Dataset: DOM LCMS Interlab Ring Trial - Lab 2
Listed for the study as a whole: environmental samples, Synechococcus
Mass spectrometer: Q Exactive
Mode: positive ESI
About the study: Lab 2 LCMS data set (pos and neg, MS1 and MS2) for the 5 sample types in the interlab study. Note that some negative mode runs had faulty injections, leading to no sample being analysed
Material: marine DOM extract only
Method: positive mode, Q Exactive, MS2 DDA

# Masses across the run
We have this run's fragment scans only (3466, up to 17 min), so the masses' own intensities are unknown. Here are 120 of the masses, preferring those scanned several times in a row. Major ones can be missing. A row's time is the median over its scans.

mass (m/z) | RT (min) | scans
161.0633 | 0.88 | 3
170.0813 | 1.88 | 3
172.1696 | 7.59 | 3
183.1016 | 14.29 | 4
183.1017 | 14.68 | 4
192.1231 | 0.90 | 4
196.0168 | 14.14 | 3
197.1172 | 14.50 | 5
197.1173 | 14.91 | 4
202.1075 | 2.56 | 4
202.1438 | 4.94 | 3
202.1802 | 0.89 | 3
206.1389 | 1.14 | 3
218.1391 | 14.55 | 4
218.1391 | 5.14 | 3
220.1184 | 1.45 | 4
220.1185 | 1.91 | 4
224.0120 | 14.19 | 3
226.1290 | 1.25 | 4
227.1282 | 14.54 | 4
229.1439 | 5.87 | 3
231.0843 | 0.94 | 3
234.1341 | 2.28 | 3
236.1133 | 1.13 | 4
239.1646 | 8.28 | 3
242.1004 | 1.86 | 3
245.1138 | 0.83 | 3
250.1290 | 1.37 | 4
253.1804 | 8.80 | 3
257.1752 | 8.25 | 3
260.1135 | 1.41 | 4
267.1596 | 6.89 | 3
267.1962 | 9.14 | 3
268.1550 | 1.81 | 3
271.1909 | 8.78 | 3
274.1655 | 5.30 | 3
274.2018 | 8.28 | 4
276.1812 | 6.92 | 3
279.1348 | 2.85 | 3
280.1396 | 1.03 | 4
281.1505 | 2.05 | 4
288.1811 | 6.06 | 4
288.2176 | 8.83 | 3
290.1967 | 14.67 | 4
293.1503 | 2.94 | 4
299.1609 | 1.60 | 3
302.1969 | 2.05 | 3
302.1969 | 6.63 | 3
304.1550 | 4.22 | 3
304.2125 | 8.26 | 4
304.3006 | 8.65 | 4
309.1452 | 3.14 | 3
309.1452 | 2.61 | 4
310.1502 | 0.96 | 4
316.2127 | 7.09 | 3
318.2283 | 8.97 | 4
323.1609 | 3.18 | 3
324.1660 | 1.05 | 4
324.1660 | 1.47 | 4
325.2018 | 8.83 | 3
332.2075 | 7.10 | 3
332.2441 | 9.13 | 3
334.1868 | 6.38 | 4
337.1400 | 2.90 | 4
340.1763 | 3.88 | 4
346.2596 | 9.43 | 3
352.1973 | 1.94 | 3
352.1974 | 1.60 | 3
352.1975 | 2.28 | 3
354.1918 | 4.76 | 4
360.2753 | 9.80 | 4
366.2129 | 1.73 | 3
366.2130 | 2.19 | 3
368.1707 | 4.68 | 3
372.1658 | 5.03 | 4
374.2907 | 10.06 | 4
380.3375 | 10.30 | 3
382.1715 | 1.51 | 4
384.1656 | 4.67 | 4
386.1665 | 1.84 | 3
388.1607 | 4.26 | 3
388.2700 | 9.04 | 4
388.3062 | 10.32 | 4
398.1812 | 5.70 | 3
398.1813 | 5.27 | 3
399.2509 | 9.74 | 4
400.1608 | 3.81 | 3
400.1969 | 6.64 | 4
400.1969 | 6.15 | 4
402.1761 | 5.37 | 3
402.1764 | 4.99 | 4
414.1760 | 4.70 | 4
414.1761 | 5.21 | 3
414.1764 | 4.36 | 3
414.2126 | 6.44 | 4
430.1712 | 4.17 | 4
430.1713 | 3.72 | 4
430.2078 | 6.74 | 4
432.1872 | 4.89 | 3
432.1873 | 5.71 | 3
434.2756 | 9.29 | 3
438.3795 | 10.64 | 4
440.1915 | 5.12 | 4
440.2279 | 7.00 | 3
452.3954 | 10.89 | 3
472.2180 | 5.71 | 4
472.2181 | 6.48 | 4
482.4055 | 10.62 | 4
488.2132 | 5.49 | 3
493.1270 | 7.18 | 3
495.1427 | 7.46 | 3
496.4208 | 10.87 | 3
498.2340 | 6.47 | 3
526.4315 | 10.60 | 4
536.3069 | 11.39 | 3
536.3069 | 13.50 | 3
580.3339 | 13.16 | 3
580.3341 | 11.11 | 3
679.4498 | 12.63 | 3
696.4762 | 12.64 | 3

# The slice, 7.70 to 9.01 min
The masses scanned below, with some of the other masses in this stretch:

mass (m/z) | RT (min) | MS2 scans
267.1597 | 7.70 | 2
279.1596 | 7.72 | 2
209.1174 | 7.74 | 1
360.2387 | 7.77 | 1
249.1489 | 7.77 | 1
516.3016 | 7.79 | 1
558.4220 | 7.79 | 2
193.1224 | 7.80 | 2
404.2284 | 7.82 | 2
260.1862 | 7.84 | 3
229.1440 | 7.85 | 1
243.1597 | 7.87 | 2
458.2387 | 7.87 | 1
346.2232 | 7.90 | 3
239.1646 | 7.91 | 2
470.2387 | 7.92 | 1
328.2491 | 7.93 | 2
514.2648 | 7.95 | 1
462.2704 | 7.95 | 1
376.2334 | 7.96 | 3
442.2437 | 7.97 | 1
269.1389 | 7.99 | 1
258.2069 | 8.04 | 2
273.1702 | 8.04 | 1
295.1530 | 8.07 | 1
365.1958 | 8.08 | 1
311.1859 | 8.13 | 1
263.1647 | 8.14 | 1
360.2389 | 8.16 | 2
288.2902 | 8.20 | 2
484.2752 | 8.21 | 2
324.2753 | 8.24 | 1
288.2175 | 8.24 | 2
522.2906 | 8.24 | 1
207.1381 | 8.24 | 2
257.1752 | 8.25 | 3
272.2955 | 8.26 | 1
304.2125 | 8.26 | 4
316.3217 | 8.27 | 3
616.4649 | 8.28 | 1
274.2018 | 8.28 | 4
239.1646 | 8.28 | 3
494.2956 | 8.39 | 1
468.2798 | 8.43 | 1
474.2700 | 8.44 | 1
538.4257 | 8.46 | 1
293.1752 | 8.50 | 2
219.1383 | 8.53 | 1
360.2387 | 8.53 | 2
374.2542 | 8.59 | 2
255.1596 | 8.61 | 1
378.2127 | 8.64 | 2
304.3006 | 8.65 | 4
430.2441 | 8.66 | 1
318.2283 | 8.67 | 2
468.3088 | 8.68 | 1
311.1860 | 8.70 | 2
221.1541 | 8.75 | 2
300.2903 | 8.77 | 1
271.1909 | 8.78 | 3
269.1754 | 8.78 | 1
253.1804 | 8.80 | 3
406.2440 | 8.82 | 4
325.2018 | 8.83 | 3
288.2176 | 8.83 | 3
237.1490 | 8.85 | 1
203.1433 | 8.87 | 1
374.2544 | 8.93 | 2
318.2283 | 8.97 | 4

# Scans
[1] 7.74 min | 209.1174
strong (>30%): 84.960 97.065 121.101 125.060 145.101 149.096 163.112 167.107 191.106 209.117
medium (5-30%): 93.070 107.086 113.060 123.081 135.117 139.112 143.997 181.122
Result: The ion is C12H17O3+. Confidence 1.00.
Peak formulas, by exact mass:
  93.070: C7H9+ loss of C5H8O3
  97.065: C6H9O+ loss of C6H8O2
  107.086: C8H11+ loss of C4H6O3
  113.060: C6H9O2+ loss of C6H8O
  125.060: C7H9O2+ loss of C5H8O
  135.117: C10H15+ loss of C2H2O3
  139.112: C9H15O+ loss of C3H2O2
  145.101: C11H13+ loss of CH2O2 + H2O
  149.096: C10H13O+ loss of C2H4O2
  163.112: C11H15O+ loss of CH2O2
  167.107: C10H15O2+ loss of C2H2O
  181.122: C11H17O2+ loss of CO
  191.106: C12H15O2+ loss of H2O
  209.117: precursor

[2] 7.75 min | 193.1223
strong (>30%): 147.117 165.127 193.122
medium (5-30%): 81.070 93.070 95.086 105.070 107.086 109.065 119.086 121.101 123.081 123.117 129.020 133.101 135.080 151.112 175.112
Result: The ion is C12H17O2+. Confidence 1.00.
Peak formulas, by exact mass:
  81.070: C6H9+ loss of C6H8O2
  93.070: C7H9+ loss of C5H8O2
  95.086: C7H11+ loss of C5H6O2
  105.070: C8H9+ loss of C4H8O2
  107.086: C8H11+ loss of C4H6O2
  109.065: C7H9O+ loss of C5H8O
  119.086: C9H11+ loss of C3H6O2
  123.117: C9H15+ loss of C3H2O2
  133.101: C10H13+ loss of C2H4O2
  135.080: C9H11O+ loss of C3H6O
  147.117: C11H15+ loss of CH2O2
  151.112: C10H15O+ loss of C2H2O
  165.127: C11H17O+ loss of CO
  175.112: C12H15O+ loss of H2O
  193.122: precursor

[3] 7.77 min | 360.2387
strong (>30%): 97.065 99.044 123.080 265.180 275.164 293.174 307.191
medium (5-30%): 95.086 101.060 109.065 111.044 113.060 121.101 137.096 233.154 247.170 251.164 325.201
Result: Likely formula C18H30O6 ([M+NH4]+, ion C18H34NO6+). Confidence 0.97.
Peak formulas, by exact mass:
  95.086: C7H11+
  97.065: C6H9O+
  99.044: C5H7O2+
  101.060: C5H9O2+
  109.065: C7H9O+
  111.044: C6H7O2+
  113.060: C6H9O2+
  233.154: C15H21O2+
  247.170: C16H23O2+
  251.164: C15H23O3+
  265.180: C16H25O3+
  275.164: C17H23O3+
  293.174: C17H25O4+
  307.191: C18H27O4+ loss of 2 H2O + NH3
  325.201: C18H29O5+ loss of H2O + NH3

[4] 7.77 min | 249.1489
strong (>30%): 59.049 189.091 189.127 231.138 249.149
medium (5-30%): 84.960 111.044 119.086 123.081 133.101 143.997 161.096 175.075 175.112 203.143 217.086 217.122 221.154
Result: The ion is C15H21O3+. Confidence 1.00.
Peak formulas, by exact mass:
  59.049: C3H7O+ loss of C12H14O2
  111.044: C6H7O2+ loss of C9H14O
  119.086: C9H11+ loss of C6H10O3
  133.101: C10H13+ loss of C5H8O3
  161.096: C11H13O+ loss of C4H8O2
  175.075: C11H11O2+ loss of C4H10O
  175.112: C12H15O+ loss of C3H6O2
  189.091: C12H13O2+ loss of C3H8O
  189.127: C13H17O+ loss of C2H4O2
  203.143: C14H19O+ loss of CH2O2
  217.122: C14H17O2+ loss of CH4O
  221.154: C14H21O2+ loss of CO
  231.138: C15H19O2+ loss of H2O
  249.149: precursor

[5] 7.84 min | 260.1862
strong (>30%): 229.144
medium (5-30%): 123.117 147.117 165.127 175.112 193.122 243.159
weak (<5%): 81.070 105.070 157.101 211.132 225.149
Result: The ion is C13H26NO4+. Confidence 1.00.
Peak formulas, by exact mass:
  81.070: C6H9+ loss of C7H17NO4
  123.117: C9H15+ loss of C4H11NO4
  147.117: C11H15+
  165.127: C11H17O+
  175.112: C12H15O+
  193.122: C12H17O2+
  211.132: C12H19O3+
  229.144: C12H21O4+ loss of CH5N
  243.159: C13H23O4+ loss of NH3

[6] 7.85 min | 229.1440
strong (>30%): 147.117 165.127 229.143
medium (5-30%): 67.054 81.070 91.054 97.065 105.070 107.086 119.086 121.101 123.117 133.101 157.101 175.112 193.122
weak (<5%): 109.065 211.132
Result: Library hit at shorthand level: FA 12:2;O2 | C12H20O4 | [M+H]+. The places of the oxygens and of any double bond are not determined.
Peak formulas, by exact mass:
  67.054: C5H7+ loss of C7H14O4
  81.070: C6H9+ loss of C6H12O4
  91.054: C7H7+
  97.065: C6H9O+ loss of C6H12O3
  105.070: C8H9+
  107.086: C8H11+ loss of C4H10O4
  109.065: C7H9O+ loss of C5H12O3
  119.086: C9H11+
  123.117: C9H15+ loss of C3H6O4
  133.101: C10H13+
  147.117: C11H15+
  157.101: C12H13+
  165.127: C11H17O+ loss of CH2O2 + H2O
  175.112: C12H15O+ loss of 3 H2O
  193.122: C12H17O2+ loss of 2 H2O
  229.143: precursor

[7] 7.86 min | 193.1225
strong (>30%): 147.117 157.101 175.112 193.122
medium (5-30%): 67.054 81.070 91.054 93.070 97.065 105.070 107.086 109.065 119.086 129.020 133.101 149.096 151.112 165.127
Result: Comes out with scan 6, and together they fit one molecule, C12H20O4, as [M+H]+ there and [M+H-2H2O]+ here. So this ion is probably C12H17O2+.
Peak formulas, by exact mass:
  67.054: C5H7+ loss of C7H10O2
  81.070: C6H9+ loss of C6H8O2
  91.054: C7H7+ loss of C5H10O2
  93.070: C7H9+ loss of C5H8O2
  97.065: C6H9O+ loss of C6H8O
  105.070: C8H9+ loss of C4H8O2
  107.086: C8H11+ loss of C4H6O2
  109.065: C7H9O+ loss of C5H8O
  119.086: C9H11+ loss of C3H6O2
  133.101: C10H13+ loss of C2H4O2
  147.117: C11H15+ loss of CH2O2
  149.096: C10H13O+ loss of C2H4O
  151.112: C10H15O+ loss of C2H2O
  157.101: C12H13+ loss of 2 H2O
  165.127: C11H17O+ loss of CO
  175.112: C12H15O+ loss of H2O
  193.122: precursor

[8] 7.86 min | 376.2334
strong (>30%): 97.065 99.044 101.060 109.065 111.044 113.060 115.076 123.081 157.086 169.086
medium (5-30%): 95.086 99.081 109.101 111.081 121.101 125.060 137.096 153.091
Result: Likely formula C18H30O7 ([M+NH4]+, ion C18H34NO7+). Confidence 0.94.
Peak formulas, by exact mass:
  95.086: C7H11+
  97.065: C6H9O+
  99.044: C5H7O2+
  99.081: C6H11O+
  101.060: C5H9O2+
  109.065: C7H9O+
  109.101: C8H13+
  111.044: C6H7O2+
  111.081: C7H11O+
  113.060: C6H9O2+
  115.076: C6H11O2+
  125.060: C7H9O2+
  153.091: C9H13O2+
  157.086: C8H13O3+
  169.086: C9H13O3+

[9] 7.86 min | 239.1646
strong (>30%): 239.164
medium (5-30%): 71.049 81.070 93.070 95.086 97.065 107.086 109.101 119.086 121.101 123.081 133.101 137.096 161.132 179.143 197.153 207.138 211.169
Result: The ion is C14H23O3+. Confidence 1.00.
Peak formulas, by exact mass:
  71.049: C4H7O+ loss of C10H16O2
  81.070: C6H9+ loss of C8H14O3
  93.070: C7H9+ loss of C7H14O3
  95.086: C7H11+ loss of C7H12O3
  97.065: C6H9O+ loss of C8H14O2
  107.086: C8H11+ loss of C6H12O3
  109.101: C8H13+ loss of C6H10O3
  119.086: C9H11+ loss of C5H12O3
  133.101: C10H13+ loss of C4H10O3
  161.132: C12H17+ loss of C2H6O3
  179.143: C12H19O+ loss of C2H4O2
  197.153: C12H21O2+ loss of C2H2O
  207.138: C13H19O2+ loss of CH4O
  211.169: C13H23O2+ loss of CO
  239.164: precursor

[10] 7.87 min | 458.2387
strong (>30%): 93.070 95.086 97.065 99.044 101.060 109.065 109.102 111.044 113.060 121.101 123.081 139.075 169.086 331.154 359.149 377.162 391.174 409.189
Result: Tentative composition C22H36NO9+. Another ion of the same compound would help confirm this. Confidence 0.78.
Peak formulas, by exact mass:
  93.070: C7H9+
  95.086: C7H11+
  97.065: C6H9O+
  99.044: C5H7O2+
  101.060: C5H9O2+
  109.065: C7H9O+
  109.102: C8H13+
  111.044: C6H7O2+
  113.060: C6H9O2+
  139.075: C8H11O2+
  169.086: C9H13O3+
  331.154: C19H23O5+
  359.149: C20H23O6+
  391.174: C21H27O7+

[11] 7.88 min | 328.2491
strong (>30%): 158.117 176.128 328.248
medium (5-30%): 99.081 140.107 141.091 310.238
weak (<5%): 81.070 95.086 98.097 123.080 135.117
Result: [M+H]+ of C18H33NO4; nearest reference C1CCCC(=O)NC(CC(C)C)C(O)CC(=O)OC(C)CCC1, or a close isomer.
Peak formulas, by exact mass:
  135.117: C10H15+ loss of C8H19NO4
  140.107: C8H14NO+ loss of C10H20O3
  158.117: C8H16NO2+ loss of C10H18O2
  176.128: C8H18NO3+ loss of C10H16O
  310.238: C18H32NO3+ loss of H2O
  328.248: precursor

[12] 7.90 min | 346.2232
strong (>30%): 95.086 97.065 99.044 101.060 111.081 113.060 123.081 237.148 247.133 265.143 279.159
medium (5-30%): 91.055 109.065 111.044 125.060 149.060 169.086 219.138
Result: The ion is C17H32NO6+. Confidence 0.99.
Peak formulas, by exact mass:
  91.055: C7H7+
  95.086: C7H11+
  97.065: C6H9O+
  99.044: C5H7O2+
  101.060: C5H9O2+
  109.065: C7H9O+
  111.044: C6H7O2+
  111.081: C7H11O+
  113.060: C6H9O2+
  125.060: C7H9O2+
  149.060: C9H9O2+
  169.086: C9H13O3+ loss of C8H19NO3
  219.138: C14H19O2+
  237.148: C14H21O3+
  247.133: C15H19O3+
  265.143: C15H21O4+
  279.159: C16H23O4+

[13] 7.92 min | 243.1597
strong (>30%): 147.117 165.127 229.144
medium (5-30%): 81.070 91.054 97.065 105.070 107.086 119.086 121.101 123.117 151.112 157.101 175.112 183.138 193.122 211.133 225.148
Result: The ion is C13H23O4+. Confidence 1.00.
Peak formulas, by exact mass:
  81.070: C6H9+ loss of C7H14O4
  91.054: C7H7+
  97.065: C6H9O+ loss of C7H14O3
  105.070: C8H9+
  107.086: C8H11+ loss of C5H12O4
  119.086: C9H11+
  123.117: C9H15+ loss of C4H8O4
  147.117: C11H15+
  151.112: C10H15O+ loss of C3H8O3
  157.101: C12H13+
  165.127: C11H17O+ loss of C2H6O3
  175.112: C12H15O+
  183.138: C11H19O2+ loss of C2H4O2
  193.122: C12H17O2+
  211.133: C12H19O3+ loss of CH4O
  225.148: C13H21O3+ loss of H2O
  229.144: C12H21O4+ loss of CH2

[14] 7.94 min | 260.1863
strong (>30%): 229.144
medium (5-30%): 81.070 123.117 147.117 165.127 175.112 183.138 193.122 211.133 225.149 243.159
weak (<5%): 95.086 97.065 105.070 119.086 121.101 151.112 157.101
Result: The ion is C13H26NO4+. Confidence 1.00.
Peak formulas, by exact mass:
  81.070: C6H9+ loss of C7H17NO4
  97.065: C6H9O+ loss of C7H17NO3
  123.117: C9H15+ loss of C4H11NO4
  147.117: C11H15+
  165.127: C11H17O+
  175.112: C12H15O+
  183.138: C11H19O2+ loss of C2H7NO2
  193.122: C12H17O2+
  211.133: C12H19O3+
  225.149: C13H21O3+ loss of H2O + NH3
  229.144: C12H21O4+ loss of CH5N
  243.159: C13H23O4+ loss of NH3

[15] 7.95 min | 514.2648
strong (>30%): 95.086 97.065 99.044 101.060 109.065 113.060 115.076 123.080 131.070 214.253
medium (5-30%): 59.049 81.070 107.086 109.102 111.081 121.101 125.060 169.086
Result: Tentative composition C25H40NO10+. Confidence 0.58.
Peak formulas, by exact mass:
  59.049: C3H7O+
  81.070: C6H9+
  95.086: C7H11+
  97.065: C6H9O+
  99.044: C5H7O2+
  101.060: C5H9O2+
  107.086: C8H11+
  109.065: C7H9O+
  109.102: C8H13+
  111.081: C7H11O+
  113.060: C6H9O2+
  115.076: C6H11O2+
  125.060: C7H9O2+
  131.070: C6H11O3+
  169.086: C9H13O3+
  214.253: C14H32N+

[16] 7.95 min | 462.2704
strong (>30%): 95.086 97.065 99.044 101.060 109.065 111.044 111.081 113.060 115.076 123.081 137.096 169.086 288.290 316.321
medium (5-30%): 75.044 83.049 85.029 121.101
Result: Ranked ion formulas (unconfirmed): C22H40NO9+, score 0.83. If right, neutral C22H36O9, [M+NH4]+. Under C22H40NO9+: assigned ions: 169.086 C9H13O3+, 115.076 C6H11O2+, 113.060 C6H9O2+, 111.081 C7H11O+, 111.044 C6H7O2+, 109.065 C7H9O+, 101.060 C5H9O2+, 99.044 C5H7O2+, 97.065 C6H9O+, 95.086 C7H11+, 85.029 C4H5O2+, 83.049 C5H7O+, 75.044 C3H7O2+. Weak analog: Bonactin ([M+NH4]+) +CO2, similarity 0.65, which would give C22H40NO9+.

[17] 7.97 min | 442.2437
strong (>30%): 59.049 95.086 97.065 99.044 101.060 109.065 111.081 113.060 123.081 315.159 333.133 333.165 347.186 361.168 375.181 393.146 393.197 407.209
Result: Tentative composition C22H36NO8+. Confidence 0.82.
Peak formulas, by exact mass:
  59.049: C3H7O+
  95.086: C7H11+
  97.065: C6H9O+
  99.044: C5H7O2+
  101.060: C5H9O2+
  109.065: C7H9O+
  111.081: C7H11O+
  113.060: C6H9O2+
  315.159: C19H23O4+
  347.186: C20H27O5+
  375.181: C21H27O6+

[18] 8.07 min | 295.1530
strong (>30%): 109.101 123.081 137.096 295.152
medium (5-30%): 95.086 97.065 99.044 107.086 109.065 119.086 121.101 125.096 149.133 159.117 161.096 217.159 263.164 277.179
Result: Likely formula C14H24O5 ([M+Na]+, ion C14H24NaO5+). Another ion of the same compound would help confirm this. Confidence 0.77.
Peak formulas, by exact mass:
  95.086: C7H11+
  97.065: C6H9O+ loss of C8H15NaO4
  99.044: C5H7O2+ loss of C9H17NaO3
  107.086: C8H11+ loss of C6H13NaO5
  109.065: C7H9O+ loss of C7H15NaO4
  109.101: C8H13+ loss of C6H11NaO5
  119.086: C9H11+
  125.096: C8H13O+ loss of C6H11NaO4
  149.133: C11H17+ loss of C3H7NaO5
  159.117: C12H15+
  161.096: C11H13O+
  295.152: precursor

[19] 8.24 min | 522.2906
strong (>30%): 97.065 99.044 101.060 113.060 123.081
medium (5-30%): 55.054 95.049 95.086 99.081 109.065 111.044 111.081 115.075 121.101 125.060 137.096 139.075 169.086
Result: Ranked ion formulas (unconfirmed): C24H44NO11+, score 0.60; C28H44NO6S+, score 0.16. Under C24H44NO11+: fragments: 169.086 C9H13O3+, 139.075 C8H11O2+, 125.060 C7H9O2+, 115.075 C6H11O2+, 113.060 C6H9O2+, 111.081 C7H11O+, 111.044 C6H7O2+, 109.065 C7H9O+, 101.060 C5H9O2+, 99.081 C6H11O+, 99.044 C5H7O2+, 97.065 C6H9O+, 95.086 C7H11+, 95.049 C6H7O+, 55.054 C4H7+.

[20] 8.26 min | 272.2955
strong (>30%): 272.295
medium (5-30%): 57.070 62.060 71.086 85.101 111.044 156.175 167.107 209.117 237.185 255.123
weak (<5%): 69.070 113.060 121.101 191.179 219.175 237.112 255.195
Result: The ion is C17H38NO+. This scan alone may not settle the call.

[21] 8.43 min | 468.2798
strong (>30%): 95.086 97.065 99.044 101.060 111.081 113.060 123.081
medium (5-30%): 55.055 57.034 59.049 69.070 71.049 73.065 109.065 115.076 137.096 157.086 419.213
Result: Tentative composition C21H42NO10+. Another ion of the same compound would help confirm this. Confidence 0.74.
Peak formulas, by exact mass:
  55.055: C4H7+
  57.034: C3H5O+
  59.049: C3H7O+
  69.070: C5H9+
  71.049: C4H7O+
  73.065: C4H9O+
  95.086: C7H11+
  97.065: C6H9O+
  99.044: C5H7O2+
  101.060: C5H9O2+
  109.065: C7H9O+
  111.081: C7H11O+
  113.060: C6H9O2+
  115.076: C6H11O2+
  157.086: C8H13O3+

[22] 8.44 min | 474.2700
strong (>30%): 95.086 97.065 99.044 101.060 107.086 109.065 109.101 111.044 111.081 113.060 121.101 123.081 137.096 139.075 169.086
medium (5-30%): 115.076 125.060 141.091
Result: Ranked ion formulas (unconfirmed): C23H40NO9+, score 0.81. If right, neutral C23H36O9, [M+NH4]+. Under C23H40NO9+: fragments: 169.086 C9H13O3+, 141.091 C8H13O2+, 139.075 C8H11O2+, 125.060 C7H9O2+, 115.076 C6H11O2+, 113.060 C6H9O2+, 111.081 C7H11O+, 111.044 C6H7O2+, 109.101 C8H13+, 109.065 C7H9O+, 107.086 C8H11+, 101.060 C5H9O2+, 99.044 C5H7O2+, 97.065 C6H9O+, 95.086 C7H11+.

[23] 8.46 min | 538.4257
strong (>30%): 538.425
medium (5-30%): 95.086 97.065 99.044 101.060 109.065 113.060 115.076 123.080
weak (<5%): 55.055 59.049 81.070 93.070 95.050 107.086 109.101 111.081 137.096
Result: Ranked ion formulas (unconfirmed): C35H56NO3+, score 0.86. Under C35H56NO3+: peaks explained: 115.076 C6H11O2+, 113.060 C6H9O2+, 111.081 C7H11O+, 109.101 C8H13+, 109.065 C7H9O+, 107.086 C8H11+, 101.060 C5H9O2+, 99.044 C5H7O2+, 97.065 C6H9O+, 95.086 C7H11+, 95.050 C6H7O+, 93.070 C7H9+, 81.070 C6H9+, 59.049 C3H7O+, 55.055 C4H7+.

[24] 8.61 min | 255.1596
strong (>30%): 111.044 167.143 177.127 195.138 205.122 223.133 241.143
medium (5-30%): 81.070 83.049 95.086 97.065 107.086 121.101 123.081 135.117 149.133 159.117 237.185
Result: Likely formula C14H22O4 ([M+H]+, ion C14H23O4+). Confidence 0.80.
Peak formulas, by exact mass:
  81.070: C6H9+ loss of C8H14O4
  83.049: C5H7O+ loss of C9H16O3
  95.086: C7H11+ loss of C7H12O4
  97.065: C6H9O+ loss of C8H14O3
  107.086: C8H11+ loss of C6H12O4
  111.044: C6H7O2+ loss of C8H16O2
  135.117: C10H15+ loss of C4H8O4
  149.133: C11H17+ loss of C3H6O4
  159.117: C12H15+
  167.143: C11H19O+ loss of C3H4O3
  177.127: C12H17O+ loss of C2H6O3
  195.138: C12H19O2+ loss of C2H4O2
  205.122: C13H17O2+
  223.133: C13H19O3+ loss of CH4O
  241.143: C13H21O4+ loss of CH2

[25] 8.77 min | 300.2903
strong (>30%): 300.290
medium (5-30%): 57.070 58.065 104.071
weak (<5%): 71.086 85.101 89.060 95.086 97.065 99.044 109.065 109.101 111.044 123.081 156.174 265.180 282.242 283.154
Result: Likely formula C18H37NO2 ([M+H]+, ion C18H38NO2+). Confidence 0.83.
Peak formulas, by exact mass:
  57.070: C4H9+
  58.065: C3H8N+
  71.086: C5H11+
  85.101: C6H13+
  95.086: C7H11+
  97.065: C6H9O+
  99.044: C5H7O2+
  104.071: C4H10NO2+ loss of C14H28
  109.065: C7H9O+
  109.101: C8H13+
  156.174: C10H22N+ loss of C8H16O2
  300.290: precursor

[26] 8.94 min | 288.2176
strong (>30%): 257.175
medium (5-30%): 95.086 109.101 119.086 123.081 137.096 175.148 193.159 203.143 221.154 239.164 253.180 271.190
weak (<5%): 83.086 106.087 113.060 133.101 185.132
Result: The ion is C15H30NO4+. Confidence 1.00.
Peak formulas, by exact mass:
  83.086: C6H11+
  95.086: C7H11+ loss of C8H19NO4
  109.101: C8H13+ loss of C7H17NO4
  113.060: C6H9O2+ loss of C9H21NO2
  119.086: C9H11+
  133.101: C10H13+
  175.148: C13H19+
  185.132: C14H17+
  193.159: C13H21O+
  203.143: C14H19O+
  221.154: C14H21O2+
  239.164: C14H23O3+
  253.180: C15H25O3+ loss of H2O + NH3
  257.175: C14H25O4+ loss of CH5N
  271.190: C15H27O4+ loss of NH3

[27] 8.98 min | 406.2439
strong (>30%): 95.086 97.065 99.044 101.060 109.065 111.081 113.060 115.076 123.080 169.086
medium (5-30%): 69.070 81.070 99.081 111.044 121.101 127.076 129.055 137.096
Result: Likely formula C19H32O8 ([M+NH4]+, ion C19H36NO8+). Confidence 0.89.
Peak formulas, by exact mass:
  69.070: C5H9+
  81.070: C6H9+
  95.086: C7H11+
  97.065: C6H9O+
  99.044: C5H7O2+
  99.081: C6H11O+
  101.060: C5H9O2+
  109.065: C7H9O+
  111.044: C6H7O2+
  111.081: C7H11O+
  113.060: C6H9O2+
  115.076: C6H11O2+
  127.076: C7H11O2+
  129.055: C6H9O3+
  169.086: C9H13O3+

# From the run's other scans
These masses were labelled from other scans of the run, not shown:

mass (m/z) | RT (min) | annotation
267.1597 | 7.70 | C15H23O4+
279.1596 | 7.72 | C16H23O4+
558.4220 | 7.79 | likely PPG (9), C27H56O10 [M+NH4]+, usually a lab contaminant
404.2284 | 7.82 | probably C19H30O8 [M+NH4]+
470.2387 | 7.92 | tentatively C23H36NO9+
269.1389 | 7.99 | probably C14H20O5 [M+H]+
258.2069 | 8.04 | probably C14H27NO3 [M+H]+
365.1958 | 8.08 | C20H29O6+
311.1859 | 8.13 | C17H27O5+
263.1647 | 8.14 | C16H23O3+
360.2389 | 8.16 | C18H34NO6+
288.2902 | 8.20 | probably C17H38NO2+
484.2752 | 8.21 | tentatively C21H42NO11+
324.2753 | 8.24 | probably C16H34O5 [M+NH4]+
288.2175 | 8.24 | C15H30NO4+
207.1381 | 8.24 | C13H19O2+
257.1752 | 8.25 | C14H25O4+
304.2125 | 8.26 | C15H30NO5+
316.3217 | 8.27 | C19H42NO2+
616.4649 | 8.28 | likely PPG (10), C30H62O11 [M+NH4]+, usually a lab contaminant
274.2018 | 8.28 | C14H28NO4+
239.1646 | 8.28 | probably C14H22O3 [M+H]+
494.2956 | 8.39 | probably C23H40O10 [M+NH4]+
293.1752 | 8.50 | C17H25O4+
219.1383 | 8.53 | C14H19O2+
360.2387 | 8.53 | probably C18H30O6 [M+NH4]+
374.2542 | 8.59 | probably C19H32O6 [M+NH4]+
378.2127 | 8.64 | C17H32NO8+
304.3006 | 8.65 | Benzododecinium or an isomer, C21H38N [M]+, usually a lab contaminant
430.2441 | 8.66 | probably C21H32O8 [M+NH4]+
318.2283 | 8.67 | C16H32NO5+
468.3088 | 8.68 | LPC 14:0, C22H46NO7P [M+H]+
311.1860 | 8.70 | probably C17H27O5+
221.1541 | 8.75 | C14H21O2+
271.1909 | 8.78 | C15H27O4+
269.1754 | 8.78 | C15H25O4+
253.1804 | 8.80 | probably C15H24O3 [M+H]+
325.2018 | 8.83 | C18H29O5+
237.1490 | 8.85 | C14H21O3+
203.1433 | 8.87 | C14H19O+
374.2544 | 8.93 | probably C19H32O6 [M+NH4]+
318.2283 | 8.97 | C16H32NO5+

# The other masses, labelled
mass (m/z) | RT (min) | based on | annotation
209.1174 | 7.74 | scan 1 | C12H17O3+
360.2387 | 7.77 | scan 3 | probably C18H30O6 [M+NH4]+
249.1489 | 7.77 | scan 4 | C15H21O3+
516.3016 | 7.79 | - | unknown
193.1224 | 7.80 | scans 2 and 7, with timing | probably [M+H-2H2O]+ of the molecule that gives 229.1440 (putatively FA 12:2;O2)
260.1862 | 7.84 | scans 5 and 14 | C13H26NO4+
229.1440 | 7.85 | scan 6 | putatively FA 12:2;O2, C12H20O4 [M+H]+
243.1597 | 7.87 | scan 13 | C13H23O4+
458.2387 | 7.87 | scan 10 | tentatively C22H36NO9+
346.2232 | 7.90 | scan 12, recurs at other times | C17H32NO6+ (perhaps background, or a peak's tail)
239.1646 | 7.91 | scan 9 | C14H23O3+
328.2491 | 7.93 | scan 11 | tentatively CC(C)CC1NC(=O)CCCCCCCC(C)OC(=O)CC1O or an isomer, C18H33NO4 [M+H]+
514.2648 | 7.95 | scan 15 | tentatively C25H40NO10+
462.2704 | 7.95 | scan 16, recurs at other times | unknown (perhaps background, or a peak's tail)
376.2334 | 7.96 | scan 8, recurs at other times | probably C18H30O7 [M+NH4]+ (perhaps background, or a peak's tail)
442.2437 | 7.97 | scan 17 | tentatively C22H36NO8+
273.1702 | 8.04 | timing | probably [M+H]+ of the molecule that gives 295.1530 (C14H24O5)
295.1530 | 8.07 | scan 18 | probably C14H24O5 [M+Na]+
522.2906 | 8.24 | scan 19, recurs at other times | unknown (perhaps background, or a peak's tail)
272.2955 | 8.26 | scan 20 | probably C17H38NO+
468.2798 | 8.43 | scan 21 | tentatively C21H42NO10+
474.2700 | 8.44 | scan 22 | unknown
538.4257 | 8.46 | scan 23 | unknown
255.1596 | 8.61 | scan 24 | probably C14H22O4 [M+H]+
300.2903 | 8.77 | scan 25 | probably C18H37NO2 [M+H]+
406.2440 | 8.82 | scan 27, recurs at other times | probably C19H32O8 [M+NH4]+ (perhaps background, or a peak's tail)
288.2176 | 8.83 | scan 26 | C15H30NO4+

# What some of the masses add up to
- At 7.85 min, 2 masses probably come from one molecule, putatively FA 12:2;O2 (C12H20O4): 229.1440 [M+H]+ and 193.1224 [M+H-2H2O]+.
- At 8.07 min, 2 masses probably come from one molecule, C14H24O5: 295.1530 [M+Na]+ and 273.1702 [M+H]+.